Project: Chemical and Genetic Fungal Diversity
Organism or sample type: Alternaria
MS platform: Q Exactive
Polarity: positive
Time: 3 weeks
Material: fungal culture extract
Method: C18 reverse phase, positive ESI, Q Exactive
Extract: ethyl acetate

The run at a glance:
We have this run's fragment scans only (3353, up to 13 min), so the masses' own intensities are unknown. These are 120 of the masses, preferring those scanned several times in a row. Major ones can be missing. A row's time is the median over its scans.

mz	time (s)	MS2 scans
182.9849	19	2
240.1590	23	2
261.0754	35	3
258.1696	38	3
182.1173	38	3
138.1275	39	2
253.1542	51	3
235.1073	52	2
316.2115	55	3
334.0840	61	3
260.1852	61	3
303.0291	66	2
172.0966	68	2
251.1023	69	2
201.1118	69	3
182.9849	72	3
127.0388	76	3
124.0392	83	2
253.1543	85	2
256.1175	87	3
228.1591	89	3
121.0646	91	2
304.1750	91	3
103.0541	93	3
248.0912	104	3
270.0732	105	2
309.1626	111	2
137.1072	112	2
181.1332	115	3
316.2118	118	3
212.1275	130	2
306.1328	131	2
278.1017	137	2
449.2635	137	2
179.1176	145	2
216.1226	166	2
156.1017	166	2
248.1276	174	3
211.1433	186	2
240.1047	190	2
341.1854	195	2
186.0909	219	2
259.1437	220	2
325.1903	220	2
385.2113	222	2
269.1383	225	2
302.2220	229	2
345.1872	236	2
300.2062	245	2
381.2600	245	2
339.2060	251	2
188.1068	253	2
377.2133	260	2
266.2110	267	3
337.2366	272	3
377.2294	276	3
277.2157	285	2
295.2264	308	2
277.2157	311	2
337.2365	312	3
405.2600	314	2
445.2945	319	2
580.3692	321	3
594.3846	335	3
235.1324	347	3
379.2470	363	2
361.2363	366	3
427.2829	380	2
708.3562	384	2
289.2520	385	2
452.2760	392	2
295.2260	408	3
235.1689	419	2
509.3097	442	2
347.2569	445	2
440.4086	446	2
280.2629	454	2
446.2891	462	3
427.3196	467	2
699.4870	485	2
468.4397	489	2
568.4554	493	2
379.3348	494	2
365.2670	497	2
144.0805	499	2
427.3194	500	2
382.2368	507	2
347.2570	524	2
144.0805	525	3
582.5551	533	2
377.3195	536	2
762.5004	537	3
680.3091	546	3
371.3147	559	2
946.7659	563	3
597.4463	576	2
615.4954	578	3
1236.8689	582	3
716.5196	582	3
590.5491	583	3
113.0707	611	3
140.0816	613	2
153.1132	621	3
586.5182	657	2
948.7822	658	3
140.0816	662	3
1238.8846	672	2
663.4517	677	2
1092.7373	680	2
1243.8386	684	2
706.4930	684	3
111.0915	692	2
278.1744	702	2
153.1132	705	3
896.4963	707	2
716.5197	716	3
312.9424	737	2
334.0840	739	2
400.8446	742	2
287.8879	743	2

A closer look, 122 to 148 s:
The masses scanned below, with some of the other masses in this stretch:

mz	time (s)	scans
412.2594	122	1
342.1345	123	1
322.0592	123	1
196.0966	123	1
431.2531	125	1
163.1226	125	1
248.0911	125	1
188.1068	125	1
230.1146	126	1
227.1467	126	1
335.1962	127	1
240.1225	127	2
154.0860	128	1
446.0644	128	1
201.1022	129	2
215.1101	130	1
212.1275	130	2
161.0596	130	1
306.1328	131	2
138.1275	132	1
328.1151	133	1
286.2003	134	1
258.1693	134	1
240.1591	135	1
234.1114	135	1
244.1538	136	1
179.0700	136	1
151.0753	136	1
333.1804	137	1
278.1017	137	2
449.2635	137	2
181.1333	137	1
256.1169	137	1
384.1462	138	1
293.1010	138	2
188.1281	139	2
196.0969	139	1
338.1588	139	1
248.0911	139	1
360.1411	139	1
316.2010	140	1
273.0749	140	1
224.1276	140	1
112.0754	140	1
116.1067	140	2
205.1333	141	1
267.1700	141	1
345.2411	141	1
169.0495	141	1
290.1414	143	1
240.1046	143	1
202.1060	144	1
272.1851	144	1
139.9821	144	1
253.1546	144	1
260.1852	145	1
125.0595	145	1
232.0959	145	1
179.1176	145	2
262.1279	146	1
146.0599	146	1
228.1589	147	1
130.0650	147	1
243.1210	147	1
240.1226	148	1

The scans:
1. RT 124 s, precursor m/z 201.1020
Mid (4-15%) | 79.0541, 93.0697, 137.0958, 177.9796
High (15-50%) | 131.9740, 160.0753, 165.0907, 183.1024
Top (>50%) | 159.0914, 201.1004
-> The ion is C12H13N2O+. Estimated probability 0.99.
Fragment ions:
- 79.0541 = C6H7+
- 93.0697 = C7H9+
- 159.0914 = C10H11N2+
- 160.0753 = C10H10NO+
- 201.1004 = C12H13N2O+ precursor

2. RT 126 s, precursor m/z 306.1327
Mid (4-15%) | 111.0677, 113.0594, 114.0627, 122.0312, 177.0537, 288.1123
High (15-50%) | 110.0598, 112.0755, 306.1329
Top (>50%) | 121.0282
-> The ion is C16H20NO5+. Estimated probability 0.98.
Fragment ions:
- 110.0598 = C6H8NO+
- 112.0755 = C6H10NO+
- 113.0594 = C6H9O2+
- 121.0282 = C7H5O2+
- 177.0537 = C10H9O3+
- 306.1329 = C16H20NO5+ precursor

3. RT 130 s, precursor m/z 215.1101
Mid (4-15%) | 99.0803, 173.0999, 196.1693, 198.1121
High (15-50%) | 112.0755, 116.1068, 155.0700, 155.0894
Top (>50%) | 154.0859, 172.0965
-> Best ion formula, uncertain: C10H16NO4+. What was isolated is the M+1 isotope of that ion. Estimated probability 0.73.

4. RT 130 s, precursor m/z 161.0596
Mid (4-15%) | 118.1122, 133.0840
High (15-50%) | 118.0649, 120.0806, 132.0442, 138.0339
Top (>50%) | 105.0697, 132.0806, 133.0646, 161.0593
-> Mass differences fit CO to 133.0646. Low-mass fragments fit 105.0697 C8H9+.

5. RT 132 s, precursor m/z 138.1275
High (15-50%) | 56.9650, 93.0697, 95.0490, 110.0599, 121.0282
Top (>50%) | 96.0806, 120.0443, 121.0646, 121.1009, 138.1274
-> The ion is C9H16N+.

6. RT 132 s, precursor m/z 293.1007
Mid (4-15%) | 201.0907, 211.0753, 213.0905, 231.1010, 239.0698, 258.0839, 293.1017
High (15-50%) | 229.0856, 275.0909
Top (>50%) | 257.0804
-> C15H16O6, seen as [M+H]+. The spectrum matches Altenuene, C1C(O)C(O)C=C2c3cc(OC)cc(O)c3C(=O)OC12C (MSI level 2). Belongs to Organoheterocyclic compounds / Benzopyrans.
Fragment ions:
- 201.0907 = C13H13O2+
- 211.0753 = C14H11O2+
- 213.0905 = C14H13O2+
- 229.0856 = C14H13O3+
- 231.1010 = C14H15O3+
- 239.0698 = C15H11O3+
- 257.0804 = C15H13O4+
- 275.0909 = C15H15O5+
- 293.1017 = C15H17O6+ precursor

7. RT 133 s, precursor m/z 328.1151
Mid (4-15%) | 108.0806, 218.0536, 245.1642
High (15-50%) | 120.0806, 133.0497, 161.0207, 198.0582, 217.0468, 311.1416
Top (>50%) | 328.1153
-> Best ion formula, uncertain: C16H19NNaO5+. Estimated probability 0.53.
Fragment ions:
- 108.0806 = C7H10N+
- 120.0806 = C8H10N+
- 133.0497 = C5H9O4+
- 161.0207 = C7H6NaO3+
- 217.0468 = C10H10NaO4+
- 218.0536 = C10H11NaO4+•
- 328.1153 = C16H19NNaO5+ precursor

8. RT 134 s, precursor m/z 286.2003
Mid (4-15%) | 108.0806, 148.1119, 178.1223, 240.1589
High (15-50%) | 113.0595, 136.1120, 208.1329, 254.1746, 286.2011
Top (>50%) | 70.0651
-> Best ion formula, uncertain: C15H28NO4+. Estimated probability 0.63.
Fragment ions:
- 70.0651 = C4H8N+
- 108.0806 = C7H10N+
- 113.0595 = C6H9O2+
- 136.1120 = C9H14N+
- 148.1119 = C10H14N+
- 208.1329 = C12H18NO2+
- 240.1589 = C13H22NO3+
- 254.1746 = C14H24NO3+
- 286.2011 = C15H28NO4+ precursor

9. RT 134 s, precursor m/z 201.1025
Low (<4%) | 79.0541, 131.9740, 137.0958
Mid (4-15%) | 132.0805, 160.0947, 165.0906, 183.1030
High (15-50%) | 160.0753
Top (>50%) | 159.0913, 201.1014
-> The ion is C12H13N2O+. Estimated probability 0.99.
Fragment ions:
- 132.0805 = C9H10N+
- 159.0913 = C10H11N2+
- 160.0753 = C10H10NO+
- 201.1014 = C12H13N2O+ precursor

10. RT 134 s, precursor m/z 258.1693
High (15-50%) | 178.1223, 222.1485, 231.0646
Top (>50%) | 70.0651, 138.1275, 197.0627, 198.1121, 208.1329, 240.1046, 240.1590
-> Ion C13H24NO4+, likely [M+H]+ of C13H23NO4; structure open. Estimated probability 0.80.
Fragment ions:
- 70.0651 = C4H8N+
- 138.1275 = C9H16N+
- 178.1223 = C11H16NO+
- 198.1121 = C10H16NO3+
- 208.1329 = C12H18NO2+
- 222.1485 = C13H20NO2+
- 240.1590 = C13H22NO3+

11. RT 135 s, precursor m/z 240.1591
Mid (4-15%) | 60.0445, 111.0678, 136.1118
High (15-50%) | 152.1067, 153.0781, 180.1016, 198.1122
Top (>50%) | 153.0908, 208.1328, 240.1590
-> Appears at about the same time as scan 10, and the two masses fit one molecule, C13H23NO4, as [M+H]+ there and [M+H-H2O]+ here. So this ion is probably C13H22NO3+.
Fragment ions:
- 60.0445 = C2H6NO+
- 136.1118 = C9H14N+
- 152.1067 = C9H14NO+
- 153.0781 = C8H11NO2+•
- 153.0908 = C9H13O2+
- 180.1016 = C10H14NO2+
- 198.1122 = C10H16NO3+
- 208.1328 = C12H18NO2+
- 240.1590 = C13H22NO3+ precursor

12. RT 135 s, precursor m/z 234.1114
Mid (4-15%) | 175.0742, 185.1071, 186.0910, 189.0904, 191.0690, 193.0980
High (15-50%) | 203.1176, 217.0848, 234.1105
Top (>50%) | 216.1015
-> The ion is C13H16NO3+. Estimated probability 0.98.
Fragment ions:
- 175.0742 = C11H11O2+
- 186.0910 = C12H12NO+
- 189.0904 = C12H13O2+
- 191.0690 = C11H11O3+
- 216.1015 = C13H14NO2+
- 217.0848 = C13H13O3+
- 234.1105 = C13H16NO3+ precursor

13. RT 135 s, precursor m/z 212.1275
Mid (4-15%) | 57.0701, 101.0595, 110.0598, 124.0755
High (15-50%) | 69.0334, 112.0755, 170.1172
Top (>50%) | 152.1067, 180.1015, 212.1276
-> The ion is C11H18NO3+. Estimated probability 1.00.
Fragment ions:
- 57.0701 = C4H9+
- 69.0334 = C4H5O+
- 101.0595 = C5H9O2+
- 110.0598 = C6H8NO+
- 112.0755 = C6H10NO+
- 124.0755 = C7H10NO+
- 152.1067 = C9H14NO+
- 170.1172 = C9H16NO2+
- 180.1015 = C10H14NO2+
- 212.1276 = C11H18NO3+ precursor

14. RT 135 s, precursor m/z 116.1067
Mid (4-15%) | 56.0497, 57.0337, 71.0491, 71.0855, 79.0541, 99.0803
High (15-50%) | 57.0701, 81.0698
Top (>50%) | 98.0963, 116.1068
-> The ion is C6H14NO+. Estimated probability 1.00.
Fragment ions:
- 56.0497 = C3H6N+
- 57.0337 = C3H5O+
- 57.0701 = C4H9+
- 71.0491 = C4H7O+
- 71.0855 = C5H11+
- 81.0698 = C6H9+
- 98.0963 = C6H12N+
- 99.0803 = C6H11O+
- 116.1068 = C6H14NO+ precursor

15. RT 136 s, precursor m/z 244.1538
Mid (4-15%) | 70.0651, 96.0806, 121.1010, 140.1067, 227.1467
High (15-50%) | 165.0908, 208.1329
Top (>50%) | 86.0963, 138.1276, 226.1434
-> The ion is C12H22NO4+. Estimated probability 1.00.
Fragment ions:
- 70.0651 = C4H8N+
- 86.0963 = C5H12N+
- 96.0806 = C6H10N+
- 121.1010 = C9H13+
- 138.1276 = C9H16N+
- 140.1067 = C8H14NO+
- 165.0908 = C10H13O2+
- 208.1329 = C12H18NO2+
- 226.1434 = C12H20NO3+

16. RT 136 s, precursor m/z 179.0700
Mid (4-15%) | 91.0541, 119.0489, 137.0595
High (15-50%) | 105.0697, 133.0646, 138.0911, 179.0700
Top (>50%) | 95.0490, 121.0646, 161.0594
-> Ion C10H11O3+, likely [M+H]+ of C10H10O3; structure open. Estimated probability 0.93.
Fragment ions:
- 91.0541 = C7H7+
- 95.0490 = C6H7O+
- 105.0697 = C8H9+
- 119.0489 = C8H7O+
- 121.0646 = C8H9O+
- 133.0646 = C9H9O+
- 137.0595 = C8H9O2+
- 161.0594 = C10H9O2+
- 179.0700 = C10H11O3+ precursor

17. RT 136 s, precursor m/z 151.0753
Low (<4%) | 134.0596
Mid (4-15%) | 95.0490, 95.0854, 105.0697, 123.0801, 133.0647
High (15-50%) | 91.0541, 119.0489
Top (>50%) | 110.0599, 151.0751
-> The ion is C9H11O2+.

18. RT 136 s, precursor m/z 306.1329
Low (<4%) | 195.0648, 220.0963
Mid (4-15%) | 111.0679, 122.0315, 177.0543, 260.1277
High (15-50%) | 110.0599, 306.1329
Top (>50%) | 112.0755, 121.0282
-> The ion is C16H20NO5+. Estimated probability 0.98.
Fragment ions:
- 110.0599 = C6H8NO+
- 112.0755 = C6H10NO+
- 121.0282 = C7H5O2+
- 177.0543 = C10H9O3+
- 260.1277 = C15H18NO3+
- 306.1329 = C16H20NO5+ precursor

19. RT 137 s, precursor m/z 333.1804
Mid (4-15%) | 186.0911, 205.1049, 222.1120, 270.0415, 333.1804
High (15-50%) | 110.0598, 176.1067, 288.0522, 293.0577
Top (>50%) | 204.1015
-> Ion C18H25N2O4+, likely [M+H]+ of C18H24N2O4; structure open. Estimated probability 0.86.
Fragment ions:
- 110.0598 = C6H8NO+
- 176.1067 = C11H14NO+
- 186.0911 = C12H12NO+
- 204.1015 = C12H14NO2+
- 222.1120 = C12H16NO3+
- 333.1804 = C18H25N2O4+ precursor

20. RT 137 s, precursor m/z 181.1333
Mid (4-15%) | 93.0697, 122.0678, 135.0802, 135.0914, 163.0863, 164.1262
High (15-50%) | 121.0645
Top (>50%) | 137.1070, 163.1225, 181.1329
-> The ion is C10H17N2O+. Estimated probability 0.99.
Fragment ions:
- 93.0697 = C7H9+
- 121.0645 = C8H9O+
- 135.0802 = C9H11O+
- 135.0914 = C8H11N2+
- 137.1070 = C8H13N2+
- 163.1225 = C10H15N2+
- 181.1329 = C10H17N2O+ precursor

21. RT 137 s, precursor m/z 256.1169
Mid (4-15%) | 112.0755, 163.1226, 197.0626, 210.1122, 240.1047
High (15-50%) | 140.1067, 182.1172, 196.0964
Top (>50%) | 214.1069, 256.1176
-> The ion is C12H18NO5+. This scan alone may not settle the call. Estimated probability 0.95.
Fragment ions:
- 112.0755 = C6H10NO+
- 140.1067 = C8H14NO+
- 182.1172 = C10H16NO2+
- 196.0964 = C10H14NO3+
- 210.1122 = C11H16NO3+
- 214.1069 = C10H16NO4+
- 256.1176 = C12H18NO5+ precursor

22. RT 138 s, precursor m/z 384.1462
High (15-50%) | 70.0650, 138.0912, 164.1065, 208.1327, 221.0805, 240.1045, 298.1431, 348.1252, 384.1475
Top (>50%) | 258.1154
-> Candidate ion formulas, none certain: C18H26NO6S+ 0.87. If right, neutral C18H25NO6S, [M+H]+. If C18H26NO6S+: assigned product ions: 348.1252 C18H22NO4S+, 298.1431 C18H20NO3+, 258.1154 C12H20NO3S+, 240.1045 C12H18NO2S+, 221.0805 C12H13O4+, 208.1327 C12H18NO2+, 164.1065 C10H14NO+, 138.0912 C8H12NO+, 70.0650 C4H8N+. Mass differences fit 2 H2O to 348.1252.

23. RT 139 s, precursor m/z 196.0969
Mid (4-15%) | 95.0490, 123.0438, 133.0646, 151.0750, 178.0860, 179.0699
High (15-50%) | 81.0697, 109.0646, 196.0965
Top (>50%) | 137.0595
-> Elutes with scan 16, and together they fit one molecule, C10H10O3, as [M+H]+ there and [M+NH4]+ here. So this ion is probably C10H14NO3+.
Fragment ions:
- 81.0697 = C6H9+
- 95.0490 = C6H7O+
- 109.0646 = C7H9O+
- 123.0438 = C7H7O2+
- 133.0646 = C9H9O+
- 137.0595 = C8H9O2+
- 151.0750 = C9H11O2+
- 178.0860 = C10H12NO2+
- 179.0699 = C10H11O3+
- 196.0965 = C10H14NO3+ precursor

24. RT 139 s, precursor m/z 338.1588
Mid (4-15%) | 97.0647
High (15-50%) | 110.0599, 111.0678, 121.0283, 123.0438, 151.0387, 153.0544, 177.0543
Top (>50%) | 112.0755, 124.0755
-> Best ion formula, uncertain: C17H24NO6+. Estimated probability 0.86.
Fragment ions:
- 97.0647 = C6H9O+
- 110.0599 = C6H8NO+
- 112.0755 = C6H10NO+
- 121.0283 = C7H5O2+
- 123.0438 = C7H7O2+
- 124.0755 = C7H10NO+
- 151.0387 = C8H7O3+
- 153.0544 = C8H9O3+
- 177.0543 = C10H9O3+

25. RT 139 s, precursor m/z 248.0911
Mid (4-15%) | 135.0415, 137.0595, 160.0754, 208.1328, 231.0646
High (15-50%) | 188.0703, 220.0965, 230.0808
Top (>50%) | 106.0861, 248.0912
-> The ion is C13H14NO4+.

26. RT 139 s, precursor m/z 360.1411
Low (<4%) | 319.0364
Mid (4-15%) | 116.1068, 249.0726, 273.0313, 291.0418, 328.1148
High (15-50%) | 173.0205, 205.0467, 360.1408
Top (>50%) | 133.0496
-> Best ion formula, uncertain: C17H23NNaO6+. This ion alone may not settle the call. Estimated probability 0.84.
Fragment ions:
- 116.1068 = C6H14NO+
- 133.0496 = C5H9O4+
- 173.0205 = C8H6NaO3+
- 205.0467 = C9H10NaO4+
- 249.0726 = C11H14NaO5+
- 328.1148 = C16H19NNaO5+
- 360.1408 = C17H23NNaO6+ precursor

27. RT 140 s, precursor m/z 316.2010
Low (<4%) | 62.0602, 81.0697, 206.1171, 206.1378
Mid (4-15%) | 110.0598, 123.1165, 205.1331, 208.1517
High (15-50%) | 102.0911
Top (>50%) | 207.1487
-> Best ion formula, uncertain: C18H26N3O2+. Estimated probability 0.63.
Fragment ions:
- 102.0911 = C5H12NO+
- 110.0598 = C6H8NO+
- 123.1165 = C9H15+
- 205.1331 = C12H17N2O+
- 207.1487 = C12H19N2O+

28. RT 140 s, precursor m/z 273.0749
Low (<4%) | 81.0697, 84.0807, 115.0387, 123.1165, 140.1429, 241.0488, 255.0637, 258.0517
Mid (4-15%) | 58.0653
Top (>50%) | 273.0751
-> Best ion formula, uncertain: C15H13O5+.

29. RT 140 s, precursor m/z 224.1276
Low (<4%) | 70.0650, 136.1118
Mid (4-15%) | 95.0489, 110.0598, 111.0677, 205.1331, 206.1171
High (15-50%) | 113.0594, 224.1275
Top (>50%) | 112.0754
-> The ion is C12H18NO3+. Estimated probability 1.00.
Fragment ions:
- 95.0489 = C6H7O+
- 110.0598 = C6H8NO+
- 112.0754 = C6H10NO+
- 113.0594 = C6H9O2+
- 206.1171 = C12H16NO2+
- 224.1275 = C12H18NO3+ precursor

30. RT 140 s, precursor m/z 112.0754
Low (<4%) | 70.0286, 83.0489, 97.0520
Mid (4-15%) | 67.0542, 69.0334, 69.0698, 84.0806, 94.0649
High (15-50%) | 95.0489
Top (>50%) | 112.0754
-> The ion is C6H10NO+. Estimated probability 1.00.
Fragment ions:
- 67.0542 = C5H7+
- 69.0334 = C4H5O+
- 69.0698 = C5H9+
- 70.0286 = C3H4NO+
- 83.0489 = C5H7O+
- 84.0806 = C5H10N+
- 94.0649 = C6H8N+
- 95.0489 = C6H7O+
- 112.0754 = C6H10NO+ precursor

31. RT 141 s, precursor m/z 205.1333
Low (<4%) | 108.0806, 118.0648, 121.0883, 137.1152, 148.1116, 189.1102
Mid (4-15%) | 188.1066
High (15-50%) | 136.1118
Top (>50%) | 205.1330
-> The ion is C12H17N2O+. Estimated probability 0.99.
Fragment ions:
- 136.1118 = C9H14N+
- 188.1066 = C12H14NO+
- 205.1330 = C12H17N2O+ precursor

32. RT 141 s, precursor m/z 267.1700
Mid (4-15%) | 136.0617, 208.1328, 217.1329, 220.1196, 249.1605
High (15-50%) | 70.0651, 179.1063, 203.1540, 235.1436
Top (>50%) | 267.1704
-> Best ion formula, uncertain: C14H23N2O3+. Estimated probability 0.60.
Fragment ions:
- 70.0651 = C4H8N+
- 179.1063 = C11H15O2+
- 203.1540 = C13H19N2+
- 208.1328 = C12H18NO2+
- 217.1329 = C13H17N2O+
- 220.1196 = C12H16N2O2+•
- 235.1436 = C13H19N2O2+
- 267.1704 = C14H23N2O3+ precursor

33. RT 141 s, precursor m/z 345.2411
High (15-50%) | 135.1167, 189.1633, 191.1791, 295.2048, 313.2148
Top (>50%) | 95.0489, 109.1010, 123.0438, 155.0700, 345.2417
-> The ion is C22H33O3+. Estimated probability 1.00. Likely class: Prenol lipids.
Fragment ions:
- 95.0489 = C6H7O+
- 109.1010 = C8H13+
- 123.0438 = C7H7O2+
- 135.1167 = C10H15+
- 155.0700 = C8H11O3+
- 189.1633 = C14H21+
- 191.1791 = C14H23+
- 295.2048 = C21H27O+
- 313.2148 = C21H29O2+
- 345.2417 = C22H33O3+ precursor

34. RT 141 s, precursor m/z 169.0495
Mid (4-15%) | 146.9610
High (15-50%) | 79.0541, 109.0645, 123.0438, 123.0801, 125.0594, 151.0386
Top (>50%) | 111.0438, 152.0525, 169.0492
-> The ion is C8H9O4+. Estimated probability 0.98.
Fragment ions:
- 79.0541 = C6H7+
- 111.0438 = C6H7O2+
- 123.0438 = C7H7O2+
- 125.0594 = C7H9O2+
- 151.0386 = C8H7O3+
- 169.0492 = C8H9O4+ precursor

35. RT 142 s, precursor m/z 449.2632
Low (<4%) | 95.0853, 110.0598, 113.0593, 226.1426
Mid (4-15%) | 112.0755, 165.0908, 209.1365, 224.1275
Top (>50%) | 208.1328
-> Candidate ion formulas, none certain: C24H37N2O6+ 0.72. If C24H37N2O6+: fragment formulas: 224.1275 C12H18NO3+, 208.1328 C12H18NO2+, 165.0908 C10H13O2+, 112.0755 C6H10NO+.

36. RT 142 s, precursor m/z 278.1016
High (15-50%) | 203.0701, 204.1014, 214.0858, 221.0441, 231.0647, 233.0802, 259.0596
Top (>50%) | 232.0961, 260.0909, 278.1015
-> Ion C14H16NO5+, likely [M+H]+ of C14H15NO5; structure open. Estimated probability 0.72.
Fragment ions:
- 203.0701 = C12H11O3+
- 204.1014 = C12H14NO2+
- 214.0858 = C13H12NO2+
- 221.0441 = C11H9O5+
- 231.0647 = C13H11O4+
- 232.0961 = C13H14NO3+
- 233.0802 = C13H13O4+
- 260.0909 = C14H14NO4+
- 278.1015 = C14H16NO5+ precursor

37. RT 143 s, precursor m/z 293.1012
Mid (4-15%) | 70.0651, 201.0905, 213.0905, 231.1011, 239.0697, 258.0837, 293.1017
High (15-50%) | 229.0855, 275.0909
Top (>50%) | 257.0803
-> Putatively Altenuene (C15H16O6, [M+H]+): c1(OC)cc(O)c2c(c1)C1=CC(O)C(O)CC1(C)OC2=O. Belongs to Benzopyrans.
Fragment ions:
- 201.0905 = C13H13O2+
- 213.0905 = C14H13O2+
- 229.0855 = C14H13O3+
- 231.1011 = C14H15O3+
- 239.0697 = C15H11O3+
- 257.0803 = C15H13O4+
- 275.0909 = C15H15O5+
- 293.1017 = C15H17O6+ precursor

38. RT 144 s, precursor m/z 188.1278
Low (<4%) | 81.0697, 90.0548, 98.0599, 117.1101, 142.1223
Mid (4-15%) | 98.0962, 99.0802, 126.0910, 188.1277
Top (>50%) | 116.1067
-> Ion C9H18NO3+, likely [M+H]+ of C9H17NO3; structure open. Estimated probability 0.92.
Fragment ions:
- 98.0962 = C6H12N+
- 99.0802 = C6H11O+
- 116.1067 = C6H14NO+
- 126.0910 = C7H12NO+
- 188.1277 = C9H18NO3+ precursor

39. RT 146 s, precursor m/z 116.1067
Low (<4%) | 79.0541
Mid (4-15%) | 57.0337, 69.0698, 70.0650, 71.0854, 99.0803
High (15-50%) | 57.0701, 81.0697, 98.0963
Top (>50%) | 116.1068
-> The ion is C6H14NO+. Estimated probability 1.00.
Fragment ions:
- 57.0337 = C3H5O+
- 57.0701 = C4H9+
- 69.0698 = C5H9+
- 70.0650 = C4H8N+
- 71.0854 = C5H11+
- 81.0697 = C6H9+
- 98.0963 = C6H12N+
- 99.0803 = C6H11O+
- 116.1068 = C6H14NO+ precursor

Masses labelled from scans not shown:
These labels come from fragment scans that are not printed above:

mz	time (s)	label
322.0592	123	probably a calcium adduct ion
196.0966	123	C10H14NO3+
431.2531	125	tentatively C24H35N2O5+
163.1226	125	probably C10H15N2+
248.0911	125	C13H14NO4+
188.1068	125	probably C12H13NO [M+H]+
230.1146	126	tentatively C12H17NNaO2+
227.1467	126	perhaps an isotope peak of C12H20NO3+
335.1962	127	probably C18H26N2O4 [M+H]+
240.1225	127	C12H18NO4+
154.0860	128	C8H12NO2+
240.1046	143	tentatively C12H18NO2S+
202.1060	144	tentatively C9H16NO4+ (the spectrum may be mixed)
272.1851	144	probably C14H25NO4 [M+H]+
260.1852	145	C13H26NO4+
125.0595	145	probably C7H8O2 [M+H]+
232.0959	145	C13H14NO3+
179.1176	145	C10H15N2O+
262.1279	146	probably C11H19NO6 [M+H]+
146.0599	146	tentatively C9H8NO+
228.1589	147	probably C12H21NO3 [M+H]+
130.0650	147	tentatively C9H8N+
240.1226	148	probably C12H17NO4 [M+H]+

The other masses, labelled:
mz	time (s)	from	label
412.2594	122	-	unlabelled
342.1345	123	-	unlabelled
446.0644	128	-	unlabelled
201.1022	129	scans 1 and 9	C12H13N2O+
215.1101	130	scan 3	perhaps an isotope peak of C10H16NO4+
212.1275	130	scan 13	C11H18NO3+
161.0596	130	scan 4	unlabelled
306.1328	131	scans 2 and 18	C16H20NO5+
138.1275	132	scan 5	probably C9H16N+
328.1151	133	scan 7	tentatively C16H19NNaO5+
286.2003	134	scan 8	tentatively C15H28NO4+
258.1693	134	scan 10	probably C13H23NO4 [M+H]+
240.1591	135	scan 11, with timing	probably [M+H-H2O]+ of the molecule that gives 258.1693 (C13H23NO4)
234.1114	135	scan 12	C13H16NO3+
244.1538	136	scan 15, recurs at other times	C12H22NO4+ (perhaps background, or a peak's tail)
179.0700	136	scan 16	probably C10H10O3 [M+H]+
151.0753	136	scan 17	probably C9H11O2+
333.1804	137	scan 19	probably C18H24N2O4 [M+H]+
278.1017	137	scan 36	probably C14H15NO5 [M+H]+
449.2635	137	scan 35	unlabelled
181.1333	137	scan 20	C10H17N2O+
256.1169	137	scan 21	probably C12H18NO5+
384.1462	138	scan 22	unlabelled
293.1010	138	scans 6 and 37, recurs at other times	putatively Altenuene, C15H16O6 [M+H]+ (perhaps background, or a peak's tail)
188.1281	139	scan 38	probably C9H17NO3 [M+H]+
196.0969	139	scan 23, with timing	probably [M+NH4]+ of the molecule that gives 179.0700 (C10H10O3)
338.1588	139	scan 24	tentatively C17H24NO6+
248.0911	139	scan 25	probably C13H14NO4+
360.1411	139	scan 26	tentatively C17H23NNaO6+
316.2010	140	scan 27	tentatively C18H26N3O2+
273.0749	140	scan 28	tentatively C15H13O5+
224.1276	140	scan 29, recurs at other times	C12H18NO3+ (perhaps background, or a peak's tail)
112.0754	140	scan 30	C6H10NO+
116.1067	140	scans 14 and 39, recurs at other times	C6H14NO+ (perhaps background, or a peak's tail)
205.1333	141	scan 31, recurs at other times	C12H17N2O+ (perhaps background, or a peak's tail)
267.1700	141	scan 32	tentatively C14H23N2O3+
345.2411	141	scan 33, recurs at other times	C22H33O3+ (perhaps background, or a peak's tail)
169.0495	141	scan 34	C8H9O4+
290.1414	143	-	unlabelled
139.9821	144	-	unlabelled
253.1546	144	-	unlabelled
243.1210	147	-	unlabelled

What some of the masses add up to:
- At 134 s, 2 masses probably come from one molecule, C13H23NO4: 258.1693 [M+H]+ and 240.1591 [M+H-H2O]+.
- At 136 s, 2 masses probably come from one molecule, C10H10O3: 179.0700 [M+H]+ and 196.0969 [M+NH4]+.